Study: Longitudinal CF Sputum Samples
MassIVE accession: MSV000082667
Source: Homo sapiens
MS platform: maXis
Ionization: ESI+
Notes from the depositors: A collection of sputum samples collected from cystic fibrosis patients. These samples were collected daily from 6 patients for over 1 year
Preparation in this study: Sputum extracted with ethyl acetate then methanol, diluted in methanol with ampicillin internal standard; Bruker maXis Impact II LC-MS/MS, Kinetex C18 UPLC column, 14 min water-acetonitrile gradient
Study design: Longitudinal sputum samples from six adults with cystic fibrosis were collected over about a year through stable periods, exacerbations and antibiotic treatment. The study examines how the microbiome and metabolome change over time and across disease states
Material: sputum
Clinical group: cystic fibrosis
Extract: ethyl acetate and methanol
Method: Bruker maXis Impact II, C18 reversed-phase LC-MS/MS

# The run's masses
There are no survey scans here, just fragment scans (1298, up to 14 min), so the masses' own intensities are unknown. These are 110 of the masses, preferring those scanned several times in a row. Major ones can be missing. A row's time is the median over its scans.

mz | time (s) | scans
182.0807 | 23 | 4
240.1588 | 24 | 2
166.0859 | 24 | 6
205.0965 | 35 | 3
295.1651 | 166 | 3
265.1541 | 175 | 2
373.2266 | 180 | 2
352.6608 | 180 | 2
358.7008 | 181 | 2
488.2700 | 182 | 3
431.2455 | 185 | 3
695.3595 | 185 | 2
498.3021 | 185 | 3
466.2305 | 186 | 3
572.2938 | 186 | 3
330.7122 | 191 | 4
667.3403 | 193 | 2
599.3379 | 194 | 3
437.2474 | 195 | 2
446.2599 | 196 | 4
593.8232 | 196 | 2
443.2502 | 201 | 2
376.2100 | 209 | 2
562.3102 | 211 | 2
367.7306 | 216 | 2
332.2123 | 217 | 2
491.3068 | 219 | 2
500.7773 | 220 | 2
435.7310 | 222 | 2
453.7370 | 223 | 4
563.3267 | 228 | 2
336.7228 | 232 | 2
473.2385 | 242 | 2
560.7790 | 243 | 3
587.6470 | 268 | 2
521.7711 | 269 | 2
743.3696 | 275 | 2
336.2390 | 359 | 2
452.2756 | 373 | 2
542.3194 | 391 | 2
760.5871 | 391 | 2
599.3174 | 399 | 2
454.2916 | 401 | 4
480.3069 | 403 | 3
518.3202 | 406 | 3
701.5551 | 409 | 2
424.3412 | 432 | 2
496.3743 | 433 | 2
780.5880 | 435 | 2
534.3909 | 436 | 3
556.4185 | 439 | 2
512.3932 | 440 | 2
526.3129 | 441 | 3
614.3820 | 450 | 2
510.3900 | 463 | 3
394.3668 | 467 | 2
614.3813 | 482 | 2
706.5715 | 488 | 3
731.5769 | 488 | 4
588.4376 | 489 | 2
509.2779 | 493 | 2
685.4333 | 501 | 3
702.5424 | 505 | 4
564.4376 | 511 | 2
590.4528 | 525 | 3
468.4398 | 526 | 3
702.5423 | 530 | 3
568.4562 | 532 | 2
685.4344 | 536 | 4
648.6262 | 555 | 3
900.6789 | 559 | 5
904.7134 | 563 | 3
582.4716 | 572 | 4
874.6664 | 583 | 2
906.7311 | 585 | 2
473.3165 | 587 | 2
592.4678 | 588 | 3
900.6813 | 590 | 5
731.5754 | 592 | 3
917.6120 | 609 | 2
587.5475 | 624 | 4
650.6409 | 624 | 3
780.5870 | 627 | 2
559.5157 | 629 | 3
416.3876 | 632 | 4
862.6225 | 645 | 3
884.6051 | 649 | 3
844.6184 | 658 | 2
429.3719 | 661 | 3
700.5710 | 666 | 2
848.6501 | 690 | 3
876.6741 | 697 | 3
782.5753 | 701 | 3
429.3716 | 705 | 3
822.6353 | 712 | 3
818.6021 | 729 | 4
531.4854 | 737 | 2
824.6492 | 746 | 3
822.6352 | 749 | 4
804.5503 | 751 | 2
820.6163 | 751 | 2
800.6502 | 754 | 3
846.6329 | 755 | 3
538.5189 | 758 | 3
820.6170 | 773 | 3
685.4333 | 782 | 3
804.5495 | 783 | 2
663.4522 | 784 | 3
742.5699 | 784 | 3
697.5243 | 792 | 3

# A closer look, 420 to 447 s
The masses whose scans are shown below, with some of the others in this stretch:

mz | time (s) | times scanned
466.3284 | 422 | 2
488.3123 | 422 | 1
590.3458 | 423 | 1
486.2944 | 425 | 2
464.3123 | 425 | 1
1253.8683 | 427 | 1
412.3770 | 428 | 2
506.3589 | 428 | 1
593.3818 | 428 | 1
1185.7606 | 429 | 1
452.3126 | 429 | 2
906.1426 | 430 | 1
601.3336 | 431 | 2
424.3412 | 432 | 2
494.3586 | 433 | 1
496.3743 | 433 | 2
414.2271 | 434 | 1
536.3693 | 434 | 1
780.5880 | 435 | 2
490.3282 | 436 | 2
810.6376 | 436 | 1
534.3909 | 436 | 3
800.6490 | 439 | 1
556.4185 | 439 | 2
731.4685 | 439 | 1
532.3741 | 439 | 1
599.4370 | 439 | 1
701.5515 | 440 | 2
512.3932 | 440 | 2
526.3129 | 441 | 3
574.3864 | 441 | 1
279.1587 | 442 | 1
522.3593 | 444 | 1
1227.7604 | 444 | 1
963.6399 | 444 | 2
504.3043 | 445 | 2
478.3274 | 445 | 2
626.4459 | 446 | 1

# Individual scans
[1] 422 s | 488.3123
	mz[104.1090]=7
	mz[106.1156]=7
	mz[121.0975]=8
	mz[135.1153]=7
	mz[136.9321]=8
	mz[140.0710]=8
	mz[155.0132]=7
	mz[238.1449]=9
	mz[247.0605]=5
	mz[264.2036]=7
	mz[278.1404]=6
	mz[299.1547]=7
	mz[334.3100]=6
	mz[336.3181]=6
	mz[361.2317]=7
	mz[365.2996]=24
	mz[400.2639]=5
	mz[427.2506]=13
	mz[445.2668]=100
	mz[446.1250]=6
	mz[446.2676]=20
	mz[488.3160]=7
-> Tentative composition C25H47NO6P+. A better scan would help confirm this. Much of the strong signal is not assigned to this ion.

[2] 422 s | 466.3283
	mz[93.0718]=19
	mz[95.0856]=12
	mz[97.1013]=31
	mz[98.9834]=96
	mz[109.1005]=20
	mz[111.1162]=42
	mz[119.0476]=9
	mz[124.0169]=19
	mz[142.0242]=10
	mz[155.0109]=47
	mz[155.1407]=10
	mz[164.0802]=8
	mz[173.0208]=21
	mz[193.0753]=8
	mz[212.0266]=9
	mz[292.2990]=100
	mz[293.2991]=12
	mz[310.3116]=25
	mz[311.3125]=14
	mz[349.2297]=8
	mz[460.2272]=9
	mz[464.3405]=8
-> Likely formula C23H48NO6P ([M+H]+, ion C23H49NO6P+). Estimated probability 0.86.
Peaks:
292.2990: C20H38N+
173.0208: C3H10O6P+
155.0109: C3H8O5P+
111.1162: C8H15+
109.1005: C8H13+
98.9834: H4O4P+
97.1013: C7H13+
95.0856: C7H11+

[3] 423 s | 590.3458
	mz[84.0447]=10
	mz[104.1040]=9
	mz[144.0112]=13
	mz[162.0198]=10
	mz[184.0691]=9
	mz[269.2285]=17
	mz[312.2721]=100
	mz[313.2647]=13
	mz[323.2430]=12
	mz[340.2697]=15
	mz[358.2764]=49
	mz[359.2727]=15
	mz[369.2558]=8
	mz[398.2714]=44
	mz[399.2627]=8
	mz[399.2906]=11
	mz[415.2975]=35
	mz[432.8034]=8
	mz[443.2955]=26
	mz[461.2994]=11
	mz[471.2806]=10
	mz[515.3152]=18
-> Likely formula C28H51N3O8S ([M+H]+, ion C28H52N3O8S+). A better scan would help confirm this. Estimated probability 0.84.
Peaks:
515.3152: C26H47N2O6S+ (loss of C2H5NO2)
471.2806: C24H41NO8+•
461.2994: C26H41N2O5+
443.2955: C26H41N3OS+•
415.2975: C22H43N2O3S+ (loss of C6H9NO5)
399.2906: C23H43O3S+ (loss of C5H9N3O5)
398.2714: C22H40NO3S+ (loss of C6H12N2O5)
369.2558: C20H37N2O2S+
358.2764: C20H40NO2S+
323.2430: C16H35O6+
312.2721: C19H38NS+
269.2285: C17H33S+
144.0112: C5H6NO2S+
84.0447: C4H6NO+

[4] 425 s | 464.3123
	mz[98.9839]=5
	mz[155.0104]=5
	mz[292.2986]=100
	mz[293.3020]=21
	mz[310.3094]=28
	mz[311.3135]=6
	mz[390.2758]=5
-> C23H46NO6P, seen as [M+H]+: LPE O-18:2.
Peaks:
390.2758: C20H41NO4P+ (loss of C3H6O2)
310.3094: C20H40NO+ (loss of C3H7O5P)
292.2986: C20H38N+ (loss of C3H9O6P)
155.0104: C3H8O5P+

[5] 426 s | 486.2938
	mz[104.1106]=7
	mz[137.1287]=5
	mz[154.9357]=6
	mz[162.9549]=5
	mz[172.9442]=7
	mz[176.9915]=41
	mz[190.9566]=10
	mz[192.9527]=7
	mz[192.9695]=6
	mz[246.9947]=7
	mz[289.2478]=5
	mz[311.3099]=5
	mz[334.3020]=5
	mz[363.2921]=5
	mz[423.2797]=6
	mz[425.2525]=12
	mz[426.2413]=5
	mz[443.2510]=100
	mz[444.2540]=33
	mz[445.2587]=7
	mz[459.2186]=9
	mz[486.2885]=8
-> Elutes with scan 4, and the two masses fit one molecule, C23H46NO6P, as [M+H]+ there and [M+Na]+ here. That would make the ion C23H46NNaO6P+.
Peaks:
486.2885: C23H46NNaO6P+ precursor
443.2510: C21H41NaO6P+ (loss of C2H5N)
176.9915: C3H7NaO5P+

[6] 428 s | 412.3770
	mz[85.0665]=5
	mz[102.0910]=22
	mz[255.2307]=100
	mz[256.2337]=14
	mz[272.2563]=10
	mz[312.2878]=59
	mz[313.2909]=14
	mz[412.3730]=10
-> Likely formula C25H49NO3 ([M+H]+, ion C25H50NO3+). Estimated probability 0.89.
Ranked candidates for C25H49NO3 [M+H]+:
CCCCCCCCCCCCCC(=O)OCCN1C(C)(C)CC(O)CC1(C)C (in silico) (0.18)
something else (0.82)
Peaks:
412.3730: C25H50NO3+ precursor
312.2878: C19H38NO2+ (loss of C6H12O)
255.2307: C16H31O2+ (loss of C9H19NO)
102.0910: C5H12NO+

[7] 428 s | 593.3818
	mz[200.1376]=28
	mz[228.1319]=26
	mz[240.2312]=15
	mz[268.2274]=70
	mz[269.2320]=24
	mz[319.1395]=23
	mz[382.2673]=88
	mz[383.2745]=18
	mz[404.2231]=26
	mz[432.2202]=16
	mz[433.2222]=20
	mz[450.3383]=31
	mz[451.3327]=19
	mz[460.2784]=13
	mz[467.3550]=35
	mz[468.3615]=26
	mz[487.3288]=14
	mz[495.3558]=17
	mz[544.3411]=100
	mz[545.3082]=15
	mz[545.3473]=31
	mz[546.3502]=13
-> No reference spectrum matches. No formula scored well.

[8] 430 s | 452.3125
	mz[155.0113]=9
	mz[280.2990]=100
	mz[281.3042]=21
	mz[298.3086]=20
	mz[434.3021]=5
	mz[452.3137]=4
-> Tentatively the lipid LPE O-17:1 (C22H46NO6P, [M+H]+). Estimated probability 0.63.
Peaks:
452.3137: C22H47NO6P+ precursor
434.3021: C22H45NO5P+ (loss of H2O)
298.3086: C19H40NO+ (loss of C3H7O5P)
280.2990: C19H38N+ (loss of C3H9O6P)

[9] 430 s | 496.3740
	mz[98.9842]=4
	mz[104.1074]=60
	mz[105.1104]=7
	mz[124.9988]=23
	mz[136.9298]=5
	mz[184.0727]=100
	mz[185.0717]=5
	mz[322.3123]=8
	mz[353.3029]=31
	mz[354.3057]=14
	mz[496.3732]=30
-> Tentatively the lipid LPC O-17:0 (C25H54NO6P, [M+H]+). Estimated probability 0.65.
Peaks:
496.3732: C25H55NO6P+ precursor
353.3029: C22H41O3+
124.9988: C2H6O4P+
104.1074: C5H14NO+
98.9842: H4O4P+

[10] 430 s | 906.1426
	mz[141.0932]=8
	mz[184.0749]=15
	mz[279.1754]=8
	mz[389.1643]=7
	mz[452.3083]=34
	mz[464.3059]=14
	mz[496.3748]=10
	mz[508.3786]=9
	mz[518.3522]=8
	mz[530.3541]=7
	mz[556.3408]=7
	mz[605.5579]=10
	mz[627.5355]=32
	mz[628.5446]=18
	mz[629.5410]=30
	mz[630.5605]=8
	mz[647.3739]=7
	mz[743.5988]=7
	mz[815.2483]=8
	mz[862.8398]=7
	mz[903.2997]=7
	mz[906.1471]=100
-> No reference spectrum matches. No formula scored well.

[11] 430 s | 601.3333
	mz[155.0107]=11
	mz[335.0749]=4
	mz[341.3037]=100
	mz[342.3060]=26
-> Tentatively the lipid LPI 18:0 (C27H53O12P, [M+H]+). Estimated probability 0.68.
Peaks:
341.3037: C21H41O3+
155.0107: C3H8O5P+

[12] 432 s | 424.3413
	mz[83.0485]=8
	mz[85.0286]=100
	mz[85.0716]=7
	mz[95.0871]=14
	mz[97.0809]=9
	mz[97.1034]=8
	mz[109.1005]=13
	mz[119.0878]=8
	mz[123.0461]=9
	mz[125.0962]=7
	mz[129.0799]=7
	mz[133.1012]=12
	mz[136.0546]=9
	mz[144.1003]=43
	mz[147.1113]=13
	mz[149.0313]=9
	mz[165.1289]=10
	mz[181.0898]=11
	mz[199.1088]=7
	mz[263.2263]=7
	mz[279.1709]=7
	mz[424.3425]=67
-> Composition C25H46NO4+; not identified further. Estimated probability 0.97.
Peaks:
424.3425: C25H46NO4+ precursor
133.1012: C10H13+
125.0962: C8H13O+
109.1005: C8H13+
85.0286: C4H5O2+
83.0485: C5H7O+

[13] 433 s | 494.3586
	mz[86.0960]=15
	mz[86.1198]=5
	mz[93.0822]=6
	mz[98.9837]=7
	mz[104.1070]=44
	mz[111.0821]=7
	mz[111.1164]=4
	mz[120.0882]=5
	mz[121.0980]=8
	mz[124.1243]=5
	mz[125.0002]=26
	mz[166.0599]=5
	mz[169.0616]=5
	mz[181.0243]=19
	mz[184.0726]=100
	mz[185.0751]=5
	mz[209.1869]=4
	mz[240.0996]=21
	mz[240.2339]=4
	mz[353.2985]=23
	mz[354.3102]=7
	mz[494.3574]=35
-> Likely formula C25H52NO6P ([M+H]+, ion C25H53NO6P+). Estimated probability 0.93.
Peaks:
494.3574: C25H53NO6P+ precursor
240.0996: C8H19NO5P+
169.0616: C5H14O4P+
125.0002: C2H6O4P+
111.1164: C8H15+
104.1070: C5H14NO+
98.9837: H4O4P+
86.0960: C5H12N+

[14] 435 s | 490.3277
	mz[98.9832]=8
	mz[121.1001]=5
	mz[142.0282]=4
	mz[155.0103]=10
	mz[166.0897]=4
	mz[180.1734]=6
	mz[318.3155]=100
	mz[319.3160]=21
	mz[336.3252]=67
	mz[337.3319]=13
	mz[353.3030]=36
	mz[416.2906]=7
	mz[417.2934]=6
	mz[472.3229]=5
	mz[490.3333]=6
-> Likely formula C25H48NO6P ([M+H]+, ion C25H49NO6P+). Estimated probability 0.84.
Ranked candidates for C25H48NO6P [M+H]+:
CCC=CCC=CCC=CCCCCCCCCCCNCCOP(=O)(O)OCC(O)CO (in silico) (0.06)
CCCCCCCCC=CCCCCCCCCC#COCC(O)COP(=O)(O)OCCN (0.04)
something else (0.90)
Peaks:
490.3333: C25H49NO6P+ precursor
416.2906: C22H43NO4P+ (loss of C3H6O2)
353.3030: C22H41O3+ (loss of C3H8NO3P)
336.3252: C22H42NO+ (loss of C3H7O5P)
318.3155: C22H40N+ (loss of C3H9O6P)
180.1734: C12H22N+
155.0103: C3H8O5P+
121.1001: C9H13+
98.9832: H4O4P+

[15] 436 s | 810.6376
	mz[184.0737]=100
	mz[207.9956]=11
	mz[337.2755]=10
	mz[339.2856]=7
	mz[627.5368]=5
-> Tentative composition C47H89NO7P+. A better scan would help confirm this. Estimated probability 0.75.
Peaks:
337.2755: C24H35N+•

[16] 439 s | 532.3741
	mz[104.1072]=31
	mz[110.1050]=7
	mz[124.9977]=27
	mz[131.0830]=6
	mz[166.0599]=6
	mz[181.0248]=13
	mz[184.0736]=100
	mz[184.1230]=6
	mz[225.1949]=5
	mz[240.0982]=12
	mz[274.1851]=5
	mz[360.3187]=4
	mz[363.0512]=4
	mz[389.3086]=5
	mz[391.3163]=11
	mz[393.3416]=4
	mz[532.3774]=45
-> Likely formula C28H54NO6P ([M+H]+, ion C28H55NO6P+). Estimated probability 0.82.
Peaks:
532.3774: C28H55NO6P+ precursor
240.0982: C8H19NO5P+
181.0248: C5H10O5P+
104.1072: C5H14NO+

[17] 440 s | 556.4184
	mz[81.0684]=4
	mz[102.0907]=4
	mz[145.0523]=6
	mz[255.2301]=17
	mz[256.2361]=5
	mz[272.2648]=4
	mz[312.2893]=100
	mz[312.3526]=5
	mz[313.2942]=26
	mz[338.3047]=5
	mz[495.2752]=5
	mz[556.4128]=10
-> Likely formula C31H57NO7 ([M+H]+, ion C31H58NO7+). A better scan would help confirm this. Estimated probability 0.74.
Ranked candidates for C31H57NO7 [M+H]+:
CCCCCCCCCCCCCC(=O)OCCN1C(C)(C)CC(OC(=O)CCC(=O)OCCO)CC1(C)C (in silico) (0.13)
something else (0.87)
Peaks:
556.4128: C31H58NO7+ precursor
338.3047: C21H40NO2+
312.2893: C19H38NO2+
102.0907: C5H12NO+

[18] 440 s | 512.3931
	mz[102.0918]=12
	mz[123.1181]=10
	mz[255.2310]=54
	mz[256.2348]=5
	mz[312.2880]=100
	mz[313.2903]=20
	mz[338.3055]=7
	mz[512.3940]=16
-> Tentative composition C29H54NO6+. A better scan would help confirm this. Estimated probability 0.81.
Peaks:
512.3940: C29H54NO6+ precursor
338.3055: C21H40NO2+ (loss of C8H14O4)
312.2880: C19H38NO2+
255.2310: C16H31O2+
102.0918: C5H12NO+

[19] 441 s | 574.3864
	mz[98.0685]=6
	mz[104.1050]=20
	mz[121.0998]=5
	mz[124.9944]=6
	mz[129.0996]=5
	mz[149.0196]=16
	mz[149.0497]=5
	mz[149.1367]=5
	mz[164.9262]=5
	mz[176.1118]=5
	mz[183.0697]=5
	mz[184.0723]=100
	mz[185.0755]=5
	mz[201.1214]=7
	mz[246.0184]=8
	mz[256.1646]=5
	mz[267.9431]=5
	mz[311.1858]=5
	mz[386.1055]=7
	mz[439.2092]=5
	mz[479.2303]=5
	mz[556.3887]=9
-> Tentatively the lipid LPC 22:3 (C30H56NO7P, [M+H]+). A better scan would help confirm this. Estimated probability 0.69.

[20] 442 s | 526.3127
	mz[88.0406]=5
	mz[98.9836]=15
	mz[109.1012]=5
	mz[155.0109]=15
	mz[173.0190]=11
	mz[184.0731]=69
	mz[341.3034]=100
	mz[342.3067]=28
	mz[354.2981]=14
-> Tentatively the lipid LPS 18:0 (C24H48NO9P, [M+H]+). Estimated probability 0.57.
Peaks:
354.2981: C21H40NO3+ (loss of C3H9O6P)
341.3034: C21H41O3+ (loss of C3H8NO6P)
155.0109: C3H8O5P+
109.1012: C8H13+
98.9836: H4O4P+

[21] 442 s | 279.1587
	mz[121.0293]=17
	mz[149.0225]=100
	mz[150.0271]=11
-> Likely formula C16H22O4 ([M+H]+, ion C16H23O4+). Estimated probability 0.88. Likely class: Benzene and substituted derivatives.
Ranked candidates for C16H22O4 [M+H]+:
Diisobutyl phthalate, CC(C)COC(=O)c1ccccc1C(=O)OCC(C)C (0.19)
Dibutyl phthalate, CCCCOC(=O)c1ccccc1C(=O)OCCCC (0.09)
Octyl hydrogen phthalate, CCCCCCCCOC(=O)c1ccccc1C(=O)O (0.09)
something else (0.63)
Peaks:
149.0225: C8H5O3+ (loss of C8H18O)

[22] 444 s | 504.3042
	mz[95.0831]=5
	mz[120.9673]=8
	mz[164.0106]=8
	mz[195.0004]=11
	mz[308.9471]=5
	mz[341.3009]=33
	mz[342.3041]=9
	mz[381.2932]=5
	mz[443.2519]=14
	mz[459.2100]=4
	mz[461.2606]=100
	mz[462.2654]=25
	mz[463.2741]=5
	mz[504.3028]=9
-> Composition C23H48NNaO7P+; not identified further. A better scan would help confirm this.

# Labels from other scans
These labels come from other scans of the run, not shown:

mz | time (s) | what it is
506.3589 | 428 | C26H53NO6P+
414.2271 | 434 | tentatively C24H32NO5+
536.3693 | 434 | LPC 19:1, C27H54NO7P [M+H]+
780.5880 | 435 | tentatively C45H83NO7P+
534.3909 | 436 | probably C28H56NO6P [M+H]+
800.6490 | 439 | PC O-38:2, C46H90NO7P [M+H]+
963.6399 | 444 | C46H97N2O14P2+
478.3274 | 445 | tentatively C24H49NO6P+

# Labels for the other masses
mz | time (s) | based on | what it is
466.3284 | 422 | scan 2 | probably C23H48NO6P [M+H]+
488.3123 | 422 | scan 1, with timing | tentatively C25H47NO6P+ (the spectrum may be mixed), though it may just be [M+Na]+ of the molecule that gives 466.3284 (C23H48NO6P)
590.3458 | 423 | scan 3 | probably C28H51N3O8S [M+H]+
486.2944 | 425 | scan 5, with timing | probably [M+Na]+ of the molecule that gives 464.3123 (putatively LPE O-18:2)
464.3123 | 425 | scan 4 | putatively LPE O-18:2, C23H46NO6P [M+H]+
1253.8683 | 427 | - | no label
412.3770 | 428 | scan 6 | probably C25H49NO3 [M+H]+
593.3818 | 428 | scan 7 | no label
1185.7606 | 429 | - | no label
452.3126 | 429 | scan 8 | tentatively LPE O-17:1, C22H46NO6P [M+H]+
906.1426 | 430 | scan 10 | no label
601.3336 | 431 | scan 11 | tentatively LPI 18:0, C27H53O12P [M+H]+
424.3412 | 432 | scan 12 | C25H46NO4+
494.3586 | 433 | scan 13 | probably C25H52NO6P [M+H]+
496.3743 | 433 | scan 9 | tentatively LPC O-17:0, C25H54NO6P [M+H]+
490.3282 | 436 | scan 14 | probably C25H48NO6P [M+H]+
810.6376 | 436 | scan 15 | tentatively C47H89NO7P+
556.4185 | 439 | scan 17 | probably C31H57NO7 [M+H]+
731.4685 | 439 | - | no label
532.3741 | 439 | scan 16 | probably C28H54NO6P [M+H]+
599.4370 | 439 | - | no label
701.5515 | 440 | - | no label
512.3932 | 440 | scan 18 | tentatively C29H54NO6+
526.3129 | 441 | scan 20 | tentatively LPS 18:0, C24H48NO9P [M+H]+
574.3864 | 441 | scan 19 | tentatively LPC 22:3, C30H56NO7P [M+H]+
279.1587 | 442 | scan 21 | probably C16H22O4 [M+H]+
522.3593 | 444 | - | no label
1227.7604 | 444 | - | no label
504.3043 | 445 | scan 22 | probably C23H48NNaO7P+
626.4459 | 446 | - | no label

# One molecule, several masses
- At 425 s, 2 masses probably come from one molecule, putatively LPE O-18:2 (C23H46NO6P): 464.3123 [M+H]+ and 486.2944 [M+Na]+.